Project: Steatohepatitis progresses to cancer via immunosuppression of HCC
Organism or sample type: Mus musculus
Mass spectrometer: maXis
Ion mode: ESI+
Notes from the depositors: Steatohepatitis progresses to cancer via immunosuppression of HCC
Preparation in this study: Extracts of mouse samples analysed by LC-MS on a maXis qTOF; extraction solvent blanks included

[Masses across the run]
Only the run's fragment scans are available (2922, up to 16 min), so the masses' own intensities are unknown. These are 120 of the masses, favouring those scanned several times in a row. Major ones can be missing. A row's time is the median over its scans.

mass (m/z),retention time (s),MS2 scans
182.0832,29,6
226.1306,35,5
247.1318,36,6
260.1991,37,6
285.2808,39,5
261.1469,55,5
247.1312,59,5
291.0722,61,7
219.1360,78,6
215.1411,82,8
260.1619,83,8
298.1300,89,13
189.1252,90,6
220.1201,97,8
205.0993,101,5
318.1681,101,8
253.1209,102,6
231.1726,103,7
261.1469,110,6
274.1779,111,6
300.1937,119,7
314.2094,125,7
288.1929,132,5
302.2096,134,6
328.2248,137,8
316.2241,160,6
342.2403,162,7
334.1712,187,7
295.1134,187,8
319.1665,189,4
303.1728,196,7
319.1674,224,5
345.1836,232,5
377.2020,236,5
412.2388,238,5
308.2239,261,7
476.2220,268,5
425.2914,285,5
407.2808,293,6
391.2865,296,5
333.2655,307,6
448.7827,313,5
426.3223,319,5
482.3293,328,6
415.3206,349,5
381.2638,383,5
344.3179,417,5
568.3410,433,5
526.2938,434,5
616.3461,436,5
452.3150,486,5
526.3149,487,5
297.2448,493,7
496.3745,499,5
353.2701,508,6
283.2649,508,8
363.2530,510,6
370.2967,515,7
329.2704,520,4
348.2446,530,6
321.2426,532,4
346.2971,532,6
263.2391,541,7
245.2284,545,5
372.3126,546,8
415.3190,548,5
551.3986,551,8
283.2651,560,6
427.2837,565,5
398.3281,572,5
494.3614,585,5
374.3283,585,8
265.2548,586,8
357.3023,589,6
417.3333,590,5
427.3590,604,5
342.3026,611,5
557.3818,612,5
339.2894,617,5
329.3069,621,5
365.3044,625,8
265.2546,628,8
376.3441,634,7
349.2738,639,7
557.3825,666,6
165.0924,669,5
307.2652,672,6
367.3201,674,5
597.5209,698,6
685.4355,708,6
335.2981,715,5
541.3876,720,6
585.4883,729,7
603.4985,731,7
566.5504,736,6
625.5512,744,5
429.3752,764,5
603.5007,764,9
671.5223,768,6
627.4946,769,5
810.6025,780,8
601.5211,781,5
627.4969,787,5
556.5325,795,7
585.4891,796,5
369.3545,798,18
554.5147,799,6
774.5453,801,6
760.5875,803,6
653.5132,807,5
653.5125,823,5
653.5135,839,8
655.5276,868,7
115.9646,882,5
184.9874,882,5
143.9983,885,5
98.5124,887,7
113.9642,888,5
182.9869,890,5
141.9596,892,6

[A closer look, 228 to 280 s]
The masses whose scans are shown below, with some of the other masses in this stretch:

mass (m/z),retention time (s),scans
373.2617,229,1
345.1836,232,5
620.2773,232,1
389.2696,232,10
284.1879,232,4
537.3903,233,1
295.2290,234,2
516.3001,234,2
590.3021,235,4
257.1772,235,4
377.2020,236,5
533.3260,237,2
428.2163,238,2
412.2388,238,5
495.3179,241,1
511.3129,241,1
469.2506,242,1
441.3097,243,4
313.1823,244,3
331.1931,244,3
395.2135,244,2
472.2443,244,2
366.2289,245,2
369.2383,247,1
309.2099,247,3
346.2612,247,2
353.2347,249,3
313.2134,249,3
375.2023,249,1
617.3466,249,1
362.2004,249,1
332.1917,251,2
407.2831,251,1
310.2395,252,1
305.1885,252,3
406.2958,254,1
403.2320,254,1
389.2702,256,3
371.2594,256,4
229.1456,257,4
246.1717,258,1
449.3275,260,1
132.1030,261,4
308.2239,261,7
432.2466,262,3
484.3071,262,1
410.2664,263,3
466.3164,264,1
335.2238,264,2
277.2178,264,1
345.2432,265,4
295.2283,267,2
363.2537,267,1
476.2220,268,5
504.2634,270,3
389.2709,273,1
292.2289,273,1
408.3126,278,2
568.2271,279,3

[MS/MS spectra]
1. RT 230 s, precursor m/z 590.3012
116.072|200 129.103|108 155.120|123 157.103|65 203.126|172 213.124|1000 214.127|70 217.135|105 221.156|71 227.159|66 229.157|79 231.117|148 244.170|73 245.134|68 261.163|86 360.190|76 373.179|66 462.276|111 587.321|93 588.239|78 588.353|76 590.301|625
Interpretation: Ion C29H44N5O6S+, likely [M+H]+ of C29H43N5O6S; structure open. Estimated probability 0.85. Likely class: Polypeptides. This scan alone may not settle the call.
Structure candidates for C29H43N5O6S [M+H]+, most likely first:
CSCCC(NC(=O)C(N)C(C)C)C(=O)NC(Cc1ccccc1)C(=O)N1CCCC1C(=O)N1CCCC1C(=O)O (in silico) 16%
none of these 84%
Annotated peaks:
116.072 C5H10NO2+
129.103 C6H13N2O+
157.103 C12H13+
213.124 C10H17N2O3+
217.135 C13H17N2O+
227.159 C12H23N2S+
229.157 C11H21N2O3+
244.170 C16H22NO+
590.301 C29H44N5O6S+ precursor

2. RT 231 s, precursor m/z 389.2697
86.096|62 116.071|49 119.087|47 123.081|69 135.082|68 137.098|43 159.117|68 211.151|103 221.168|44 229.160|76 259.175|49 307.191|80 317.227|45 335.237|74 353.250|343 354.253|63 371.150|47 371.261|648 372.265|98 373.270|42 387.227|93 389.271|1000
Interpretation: Composition C24H37O4+; not identified further. Estimated probability 1.00. Likely class: Steroids and steroid derivatives.
Annotated peaks:
119.087 C9H11+
123.081 C8H11O+
135.082 C9H11O+
159.117 C12H15+
229.160 C16H21O+
307.191 C18H27O4+
317.227 C24H29+
335.237 C24H31O+
353.250 C24H33O2+
371.261 C24H35O3+
389.271 C24H37O4+ precursor

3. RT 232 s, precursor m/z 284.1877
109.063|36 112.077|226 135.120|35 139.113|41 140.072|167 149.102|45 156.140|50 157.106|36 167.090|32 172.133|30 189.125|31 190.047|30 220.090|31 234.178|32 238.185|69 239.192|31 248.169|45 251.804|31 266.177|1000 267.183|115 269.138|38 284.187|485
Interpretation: Composition C15H26NO4+; not identified further. Estimated probability 0.98.
Annotated peaks:
112.077 C6H10NO+
139.113 C9H15O+
140.072 C7H10NO2+
156.140 C9H18NO+
266.177 C15H24NO3+
284.187 C15H26NO4+ precursor

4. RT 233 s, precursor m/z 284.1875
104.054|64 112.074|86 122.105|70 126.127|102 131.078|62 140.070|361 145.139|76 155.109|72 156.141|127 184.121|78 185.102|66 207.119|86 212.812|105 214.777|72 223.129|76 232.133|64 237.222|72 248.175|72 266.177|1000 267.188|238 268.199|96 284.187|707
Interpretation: Best ion formula, uncertain: C15H26NO4+. Estimated probability 0.89.
Annotated peaks:
126.127 C8H16N+
140.070 C7H10NO2+
232.133 C14H18NO2+
266.177 C15H24NO3+
284.187 C15H26NO4+ precursor

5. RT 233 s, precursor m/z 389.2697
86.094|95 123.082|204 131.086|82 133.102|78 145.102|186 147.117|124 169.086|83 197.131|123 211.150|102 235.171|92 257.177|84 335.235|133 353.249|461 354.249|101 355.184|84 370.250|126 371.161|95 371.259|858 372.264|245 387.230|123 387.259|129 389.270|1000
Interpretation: Composition C24H37O4+; not identified further. Estimated probability 0.98.
Structure candidates for C24H36O4 [M+H]+, most likely first:
3,12-Diketocholanic acid, CC(CCC(=O)O)C1CCC2C3CCC4CC(=O)CCC4(C)C3CC(=O)C12C 6%
3beta-Hydroxy-11-oxo-5beta-chol-8-en-24-oic Acid, CC(CCC(=O)O)C1CCC2C3=C(C(=O)CC21C)C1(C)CCC(O)CC1CC3 4%
3,6-Diketocholanic acid, CC(CCC(=O)O)C1CCC2C3CC(=O)C4CC(=O)CCC4(C)C3CCC12C 3%
none of these 87%
Annotated peaks:
123.082 C8H11O+
131.086 C10H11+
133.102 C10H13+
145.102 C11H13+
147.117 C11H15+
169.086 C9H13O3+
211.150 C16H19+
235.171 C15H23O2+
257.177 C14H25O4+
353.249 C24H33O2+
371.259 C24H35O3+
389.270 C24H37O4+ precursor

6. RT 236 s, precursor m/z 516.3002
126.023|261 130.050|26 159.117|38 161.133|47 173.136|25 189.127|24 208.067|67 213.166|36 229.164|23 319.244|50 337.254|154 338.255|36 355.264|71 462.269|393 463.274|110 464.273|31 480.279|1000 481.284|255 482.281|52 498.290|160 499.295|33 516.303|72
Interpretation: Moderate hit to taurohyocholic acid, CC(CCC(=O)NCCS(=O)(=O)O)C1CCC2C3C(O)C(O)C4CC(O)CCC4(C)C3CCC12C; C26H45NO7S as [M+H]+. The formula is firmer than the structure.
Annotated peaks:
126.023 C2H8NO3S+
337.254 C24H33O+
355.264 C24H35O2+
462.269 C26H40NO4S+
480.279 C26H42NO5S+
498.290 C26H44NO6S+
516.303 C26H46NO7S+ precursor

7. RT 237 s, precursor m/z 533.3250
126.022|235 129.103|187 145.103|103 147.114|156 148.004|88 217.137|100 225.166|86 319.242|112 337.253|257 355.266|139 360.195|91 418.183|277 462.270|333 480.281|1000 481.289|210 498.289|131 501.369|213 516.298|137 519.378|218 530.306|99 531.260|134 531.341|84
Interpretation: Elutes with scan 6, and together they fit one molecule, C26H45NO7S, as [M+H]+ there and [M+NH4]+ here. Without that clue: [M+NH4]+ of C26H45NO7S; probably Taurocholic acid, CC(CCC(=O)NCCS(=O)(=O)O)C1CCC2C3C(O)CC4CC(O)CCC4(C)C3CC(O)C12C or a near isomer. Estimated probability 0.71.
Annotated peaks:
126.022 C2H8NO3S+
129.103 C6H13N2O+
145.103 C11H13+
147.114 C6H15N2O2+
217.137 C10H21N2OS+
225.166 C17H21+
462.270 C26H40NO4S+
480.281 C26H42NO5S+
498.289 C26H44NO6S+
516.298 C26H46NO7S+

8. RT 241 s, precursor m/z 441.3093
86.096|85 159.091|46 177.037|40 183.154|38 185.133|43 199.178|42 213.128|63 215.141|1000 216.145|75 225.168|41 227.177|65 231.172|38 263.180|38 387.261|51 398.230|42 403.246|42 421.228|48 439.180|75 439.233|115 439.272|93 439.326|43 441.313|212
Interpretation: Best ion formula, uncertain: C22H41N4O5+. This scan alone may not settle the call. Estimated probability 0.81.
Annotated peaks:
86.096 C5H12N+
185.133 C14H17+
213.128 C15H17O+
215.141 C10H19N2O3+
227.177 C12H23N2O2+
387.261 C18H35N4O5+
441.313 C22H41N4O5+ precursor

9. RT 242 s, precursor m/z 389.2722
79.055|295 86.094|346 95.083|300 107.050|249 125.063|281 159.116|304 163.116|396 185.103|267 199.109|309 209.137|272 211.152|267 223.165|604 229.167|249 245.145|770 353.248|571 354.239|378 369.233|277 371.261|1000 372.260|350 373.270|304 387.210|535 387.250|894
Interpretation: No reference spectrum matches. Formula: undetermined. Losses from the precursor: H2O to 371.261. Small ions: 107.050 C7H7O+, 79.055 C6H7+.

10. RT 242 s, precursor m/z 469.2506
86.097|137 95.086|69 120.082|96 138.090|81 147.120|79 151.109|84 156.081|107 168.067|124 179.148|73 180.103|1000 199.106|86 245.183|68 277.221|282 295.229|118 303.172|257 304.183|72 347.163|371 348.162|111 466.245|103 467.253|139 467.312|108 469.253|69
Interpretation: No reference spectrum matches. Formula: undetermined. Small ions: 120.082 C8H10N+, 95.086 C7H11+, 86.097 C5H12N+.

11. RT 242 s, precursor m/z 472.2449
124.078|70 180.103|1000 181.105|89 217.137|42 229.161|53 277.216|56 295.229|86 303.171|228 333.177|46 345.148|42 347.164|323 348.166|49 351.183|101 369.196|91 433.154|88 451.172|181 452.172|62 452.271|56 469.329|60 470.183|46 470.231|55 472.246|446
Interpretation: Best ion formula, uncertain: C25H34N3O6+. Estimated probability 0.51.
Annotated peaks:
124.078 C7H10NO+
180.103 C10H14NO2+
229.161 C16H21O+
303.171 C17H23N2O3+
351.183 C19H27O6+
472.246 C25H34N3O6+ precursor

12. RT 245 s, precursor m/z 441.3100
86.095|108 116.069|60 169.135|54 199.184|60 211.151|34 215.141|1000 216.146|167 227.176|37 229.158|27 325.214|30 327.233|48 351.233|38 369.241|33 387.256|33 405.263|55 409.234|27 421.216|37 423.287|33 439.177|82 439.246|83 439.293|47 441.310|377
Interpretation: Ion C22H41N4O5+, likely [M+H]+ of C22H40N4O5; structure open. Estimated probability 0.93.
Structure candidates for C22H40N4O5 [M+H]+, most likely first:
CC(C)CC(N)C(=O)NC(CC(C)C)C(=O)N1CCCC1C(=O)NC(C(=O)O)C(C)C (in silico) 5%
CCC(C)C(NC(=O)C(N)CC(C)C)C(=O)N1CCCC1C(=O)NC(C(=O)O)C(C)C (in silico) 3%
CCC(C)C(N)C(=O)NC(CC(C)C)C(=O)N1CCCC1C(=O)NC(C(=O)O)C(C)C (in silico) 3%
none of these 89%
Annotated peaks:
86.095 C5H12N+
169.135 C9H17N2O+
215.141 C10H19N2O3+
441.310 C22H41N4O5+ precursor

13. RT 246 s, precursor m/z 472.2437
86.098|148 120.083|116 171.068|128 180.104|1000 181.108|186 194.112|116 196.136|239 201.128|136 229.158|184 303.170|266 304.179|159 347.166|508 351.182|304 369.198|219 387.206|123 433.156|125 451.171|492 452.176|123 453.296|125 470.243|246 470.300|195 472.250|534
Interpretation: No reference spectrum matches. Formula: undetermined. Small ions: 86.098 C5H12N+.

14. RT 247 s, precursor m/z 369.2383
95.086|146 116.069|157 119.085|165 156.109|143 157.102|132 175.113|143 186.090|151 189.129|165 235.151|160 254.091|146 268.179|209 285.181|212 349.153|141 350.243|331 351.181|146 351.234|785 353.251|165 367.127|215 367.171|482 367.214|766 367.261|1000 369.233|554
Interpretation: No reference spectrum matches. Formula: undetermined. Small ions: 157.102 C12H13+, 95.086 C7H11+.

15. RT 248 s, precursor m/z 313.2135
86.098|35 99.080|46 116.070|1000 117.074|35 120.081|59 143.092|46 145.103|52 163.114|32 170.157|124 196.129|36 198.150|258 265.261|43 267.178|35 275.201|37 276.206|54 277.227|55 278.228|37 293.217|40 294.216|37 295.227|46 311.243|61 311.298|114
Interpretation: Ion C16H29N2O4+, likely [M+H]+ of C16H28N2O4; structure open. Estimated probability 0.92.
Annotated peaks:
99.080 C6H11O+
116.070 C5H10NO2+
120.081 C8H10N+
145.103 C11H13+
198.150 C11H20NO2+

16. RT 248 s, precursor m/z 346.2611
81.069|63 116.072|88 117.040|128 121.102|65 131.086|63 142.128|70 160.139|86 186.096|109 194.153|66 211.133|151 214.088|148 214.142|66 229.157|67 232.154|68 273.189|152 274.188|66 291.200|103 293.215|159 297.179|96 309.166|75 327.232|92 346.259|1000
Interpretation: Best ion formula, uncertain: C18H36NO5+. The call may need more than this one scan.

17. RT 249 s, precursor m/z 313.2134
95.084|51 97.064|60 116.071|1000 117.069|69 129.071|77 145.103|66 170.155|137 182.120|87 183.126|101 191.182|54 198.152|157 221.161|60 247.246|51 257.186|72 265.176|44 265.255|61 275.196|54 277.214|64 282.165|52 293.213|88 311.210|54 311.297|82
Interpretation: Ion C16H29N2O4+, likely [M+H]+ of C16H28N2O4; structure open. Estimated probability 0.99. Likely class: Carboxylic acids and derivatives.
Annotated peaks:
97.064 C6H9O+
116.071 C5H10NO2+
117.069 C9H9+
129.071 C10H9+
170.155 C10H20NO+
257.186 C13H25N2O3+
275.196 C13H27N2O4+

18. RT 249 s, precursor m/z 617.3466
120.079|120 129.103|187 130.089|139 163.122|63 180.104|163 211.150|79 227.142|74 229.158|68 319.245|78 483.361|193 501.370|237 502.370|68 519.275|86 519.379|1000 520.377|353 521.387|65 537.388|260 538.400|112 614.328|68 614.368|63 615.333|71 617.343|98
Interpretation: Composition C30H53N2O9S+; not identified further. This scan alone may not settle the call.

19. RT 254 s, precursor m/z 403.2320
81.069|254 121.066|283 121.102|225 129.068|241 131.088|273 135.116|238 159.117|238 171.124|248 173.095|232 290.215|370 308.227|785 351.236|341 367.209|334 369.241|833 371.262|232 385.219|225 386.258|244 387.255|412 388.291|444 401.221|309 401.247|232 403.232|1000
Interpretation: Best ion formula, uncertain: C18H36NaO8+. This ion alone may not settle the call.

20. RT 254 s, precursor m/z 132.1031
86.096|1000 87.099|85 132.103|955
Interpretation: Ion C6H14NO2+, likely [M+H]+ of C6H13NO2; structure open. Estimated probability 0.99.
Structure candidates for C6H13NO2 [M+H]+, most likely first:
Leucine, CC(C)CC(N)C(=O)O 25%
Isoleucine, CCC(C)C(N)C(=O)O 8%
none of these 67%
Annotated peaks:
86.096 C5H12N+
132.103 C6H14NO2+ precursor

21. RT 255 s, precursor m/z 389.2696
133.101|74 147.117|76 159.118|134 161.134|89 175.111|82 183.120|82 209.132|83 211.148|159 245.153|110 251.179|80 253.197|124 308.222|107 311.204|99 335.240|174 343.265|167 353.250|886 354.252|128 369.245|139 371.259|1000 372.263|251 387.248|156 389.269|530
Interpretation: Composition C24H37O4+; not identified further. Estimated probability 1.00. Likely class: Steroids and steroid derivatives.
Annotated peaks:
133.101 C10H13+
147.117 C11H15+
159.118 C12H15+
161.134 C12H17+
175.111 C12H15O+
209.132 C16H17+
211.148 C16H19+
245.153 C16H21O2+
253.197 C19H25+
311.204 C21H27O2+
335.240 C24H31O+
343.265 C23H35O2+
353.250 C24H33O2+
371.259 C24H35O3+
389.269 C24H37O4+ precursor

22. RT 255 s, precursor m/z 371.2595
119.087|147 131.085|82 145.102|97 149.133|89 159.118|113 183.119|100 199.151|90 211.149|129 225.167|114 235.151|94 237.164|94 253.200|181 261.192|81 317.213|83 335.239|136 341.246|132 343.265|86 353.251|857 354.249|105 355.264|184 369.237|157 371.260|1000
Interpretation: Composition C24H35O3+; not identified further. Estimated probability 0.99. Likely class: Steroids and steroid derivatives.
Annotated peaks:
119.087 C9H11+
145.102 C11H13+
149.133 C11H17+
159.118 C12H15+
183.119 C14H15+
211.149 C16H19+
237.164 C18H21+
317.213 C20H29O3+
335.239 C24H31O+
341.246 C23H33O2+
343.265 C23H35O2+
353.251 C24H33O2+
371.260 C24H35O3+ precursor

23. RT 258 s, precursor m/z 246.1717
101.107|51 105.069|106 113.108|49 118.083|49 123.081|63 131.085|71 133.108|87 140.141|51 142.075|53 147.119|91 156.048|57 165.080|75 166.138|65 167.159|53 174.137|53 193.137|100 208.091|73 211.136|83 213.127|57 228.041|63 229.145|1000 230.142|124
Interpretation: Best ion formula, uncertain: C12H24NO4+. Estimated probability 0.57.
Annotated peaks:
105.069 C8H9+
123.081 C8H11O+
211.136 C12H19O3+
229.145 C12H21O4+

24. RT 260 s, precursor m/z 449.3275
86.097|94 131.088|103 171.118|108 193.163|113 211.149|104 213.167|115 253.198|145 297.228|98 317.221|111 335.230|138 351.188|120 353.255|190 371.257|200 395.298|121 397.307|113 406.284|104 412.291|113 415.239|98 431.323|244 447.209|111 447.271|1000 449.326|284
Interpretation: Best ion formula, uncertain: C27H45O5+. Much of the strong signal is not assigned to this ion.

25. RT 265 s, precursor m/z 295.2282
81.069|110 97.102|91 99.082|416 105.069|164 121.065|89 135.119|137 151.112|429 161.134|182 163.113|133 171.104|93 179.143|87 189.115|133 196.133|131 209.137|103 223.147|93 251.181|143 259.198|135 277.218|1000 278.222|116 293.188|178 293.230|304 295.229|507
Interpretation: Composition C18H31O3+; not identified further. Estimated probability 1.00.
Annotated peaks:
81.069 C6H9+
97.102 C7H13+
105.069 C8H9+
121.065 C8H9O+
135.119 C10H15+
151.112 C10H15O+
161.134 C12H17+
163.113 C11H15O+
179.143 C12H19O+
277.218 C18H29O2+
295.229 C18H31O3+ precursor

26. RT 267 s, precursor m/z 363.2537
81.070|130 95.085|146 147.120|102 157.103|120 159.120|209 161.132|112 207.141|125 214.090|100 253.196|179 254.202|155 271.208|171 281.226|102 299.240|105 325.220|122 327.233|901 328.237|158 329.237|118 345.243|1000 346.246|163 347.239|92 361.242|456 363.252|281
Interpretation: Composition C22H35O4+; not identified further. Estimated probability 0.99.
Structure candidates, most likely first:
Dinorhyocholic acid, CC(C(=O)O)C1CCC2C3C(O)C(O)C4CC(O)CCC4(C)C3CCC12C as [M+H-H2O]+ 5%
CC12CCC(O)CC1=CCC1C2CCC2(C)C1CCC2(O)CCC(=O)O as [M+H]+ 3%
Bisnorcholic acid, CC(C(=O)O)C1CCC2C3C(O)CC4CC(O)CCC4(C)C3CC(O)C12C as [M+H-H2O]+ 3%
Dinoravicholic acid, CC(C(=O)O)C1C(O)CC2C3C(O)CC4CC(O)CCC4(C)C3CCC21C as [M+H-H2O]+ 3%
none of these 86%
Annotated peaks:
81.070 C6H9+
95.085 C7H11+
157.103 C12H13+
161.132 C12H17+
253.196 C19H25+
271.208 C19H27O+
281.226 C21H29+
299.240 C21H31O+
327.233 C22H31O2+
345.243 C22H33O3+
363.252 C22H35O4+ precursor

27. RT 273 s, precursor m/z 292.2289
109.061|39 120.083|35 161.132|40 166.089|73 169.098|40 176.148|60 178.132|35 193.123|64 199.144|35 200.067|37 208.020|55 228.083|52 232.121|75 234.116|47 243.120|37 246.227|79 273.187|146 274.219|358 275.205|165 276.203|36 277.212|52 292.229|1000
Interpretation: Composition C18H30NO2+; not identified further.

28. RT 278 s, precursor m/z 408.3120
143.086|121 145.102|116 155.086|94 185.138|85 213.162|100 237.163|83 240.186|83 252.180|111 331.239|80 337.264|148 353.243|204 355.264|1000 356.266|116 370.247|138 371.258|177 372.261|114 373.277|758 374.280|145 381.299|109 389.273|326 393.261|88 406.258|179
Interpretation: Composition C24H42NO4+; not identified further. Estimated probability 0.97. Likely class: Steroids and steroid derivatives.
Structure candidates for C24H38O4 [M+NH4]+, most likely first:
3a,7k-chenodeoxy-cholic-acid, CC(CCC(=O)O)C1CCC2C3C(=O)CC4CC(O)CCC4(C)C3CCC12C 26%
7alpha-hydroxy-3-oxo-5beta-cholan-24-oate, CC(CCC(=O)O)C1CCC2C3C(O)CC4CC(=O)CCC4(C)C3CCC12C 12%
12alpha-hydroxy-3-oxo-5beta-cholan-24-oate, CC(CCC(=O)O)C1CCC2C3CCC4CC(=O)CCC4(C)C3CC(O)C12C 4%
none of these 58%
Annotated peaks:
143.086 C11H11+
145.102 C11H13+
155.086 C12H11+
355.264 C24H35O2+
373.277 C24H37O3+
381.299 C23H41O4+

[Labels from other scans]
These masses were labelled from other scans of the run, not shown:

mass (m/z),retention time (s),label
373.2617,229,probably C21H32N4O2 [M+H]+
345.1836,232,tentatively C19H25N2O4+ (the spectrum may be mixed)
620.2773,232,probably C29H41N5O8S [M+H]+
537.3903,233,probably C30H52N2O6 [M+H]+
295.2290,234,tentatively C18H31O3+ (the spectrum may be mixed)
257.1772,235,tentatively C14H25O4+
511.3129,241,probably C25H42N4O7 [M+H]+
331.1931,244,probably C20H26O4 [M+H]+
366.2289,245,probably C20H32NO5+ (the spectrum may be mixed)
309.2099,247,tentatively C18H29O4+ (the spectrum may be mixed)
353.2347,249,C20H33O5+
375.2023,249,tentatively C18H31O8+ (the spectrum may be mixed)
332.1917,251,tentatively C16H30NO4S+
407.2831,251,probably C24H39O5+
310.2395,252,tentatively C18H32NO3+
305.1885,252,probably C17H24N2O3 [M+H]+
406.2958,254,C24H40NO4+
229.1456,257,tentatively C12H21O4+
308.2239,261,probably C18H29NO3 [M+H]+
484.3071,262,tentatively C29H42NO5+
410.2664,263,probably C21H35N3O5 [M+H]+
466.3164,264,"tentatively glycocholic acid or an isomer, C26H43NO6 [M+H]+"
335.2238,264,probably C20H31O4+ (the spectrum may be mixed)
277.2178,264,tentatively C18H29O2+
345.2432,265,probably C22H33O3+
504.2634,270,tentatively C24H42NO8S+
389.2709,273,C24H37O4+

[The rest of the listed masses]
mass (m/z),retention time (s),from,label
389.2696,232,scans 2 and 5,C24H37O4+
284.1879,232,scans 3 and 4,C15H26NO4+
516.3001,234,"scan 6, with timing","tentatively taurohyocholic acid or an isomer, C26H45NO7S [M+H]+, though it may just be [M+H]+ of the molecule that gives 533.3260 (likely Taurocholic acid or an isomer)"
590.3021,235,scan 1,probably C29H43N5O6S [M+H]+
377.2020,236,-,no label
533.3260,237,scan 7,"likely Taurocholic acid or an isomer, C26H45NO7S [M+NH4]+"
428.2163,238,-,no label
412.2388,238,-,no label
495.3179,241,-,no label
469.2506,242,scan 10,no label
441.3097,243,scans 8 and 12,probably C22H40N4O5 [M+H]+
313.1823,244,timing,probably [M+H-H2O]+ of the molecule that gives 331.1931 (C20H26O4)
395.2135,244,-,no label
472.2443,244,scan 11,tentatively C25H34N3O6+
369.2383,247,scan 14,no label
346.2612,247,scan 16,tentatively C18H36NO5+
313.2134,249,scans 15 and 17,probably C16H28N2O4 [M+H]+
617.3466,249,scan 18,probably C30H53N2O9S+
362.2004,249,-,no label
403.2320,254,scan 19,tentatively C18H36NaO8+
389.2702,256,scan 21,C24H37O4+
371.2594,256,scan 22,C24H35O3+
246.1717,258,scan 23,tentatively C12H24NO4+
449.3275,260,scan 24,tentatively C27H45O5+ (the spectrum may be mixed)
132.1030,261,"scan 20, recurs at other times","probably C6H13NO2 [M+H]+ (perhaps background, or a peak's tail)"
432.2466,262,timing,probably [M+Na]+ of the molecule that gives 410.2664 (C21H35N3O5)
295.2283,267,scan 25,C18H31O3+
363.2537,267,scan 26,C22H35O4+
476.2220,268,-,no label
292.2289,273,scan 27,probably C18H30NO2+
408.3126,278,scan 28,C24H42NO4+
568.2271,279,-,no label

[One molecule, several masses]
- At 244 s, 2 masses probably come from one molecule, C20H26O4: 331.1931 [M+H]+ and 313.1823 [M+H-H2O]+.
- At 263 s, 2 masses probably come from one molecule, C21H35N3O5: 410.2664 [M+H]+ and 432.2466 [M+Na]+.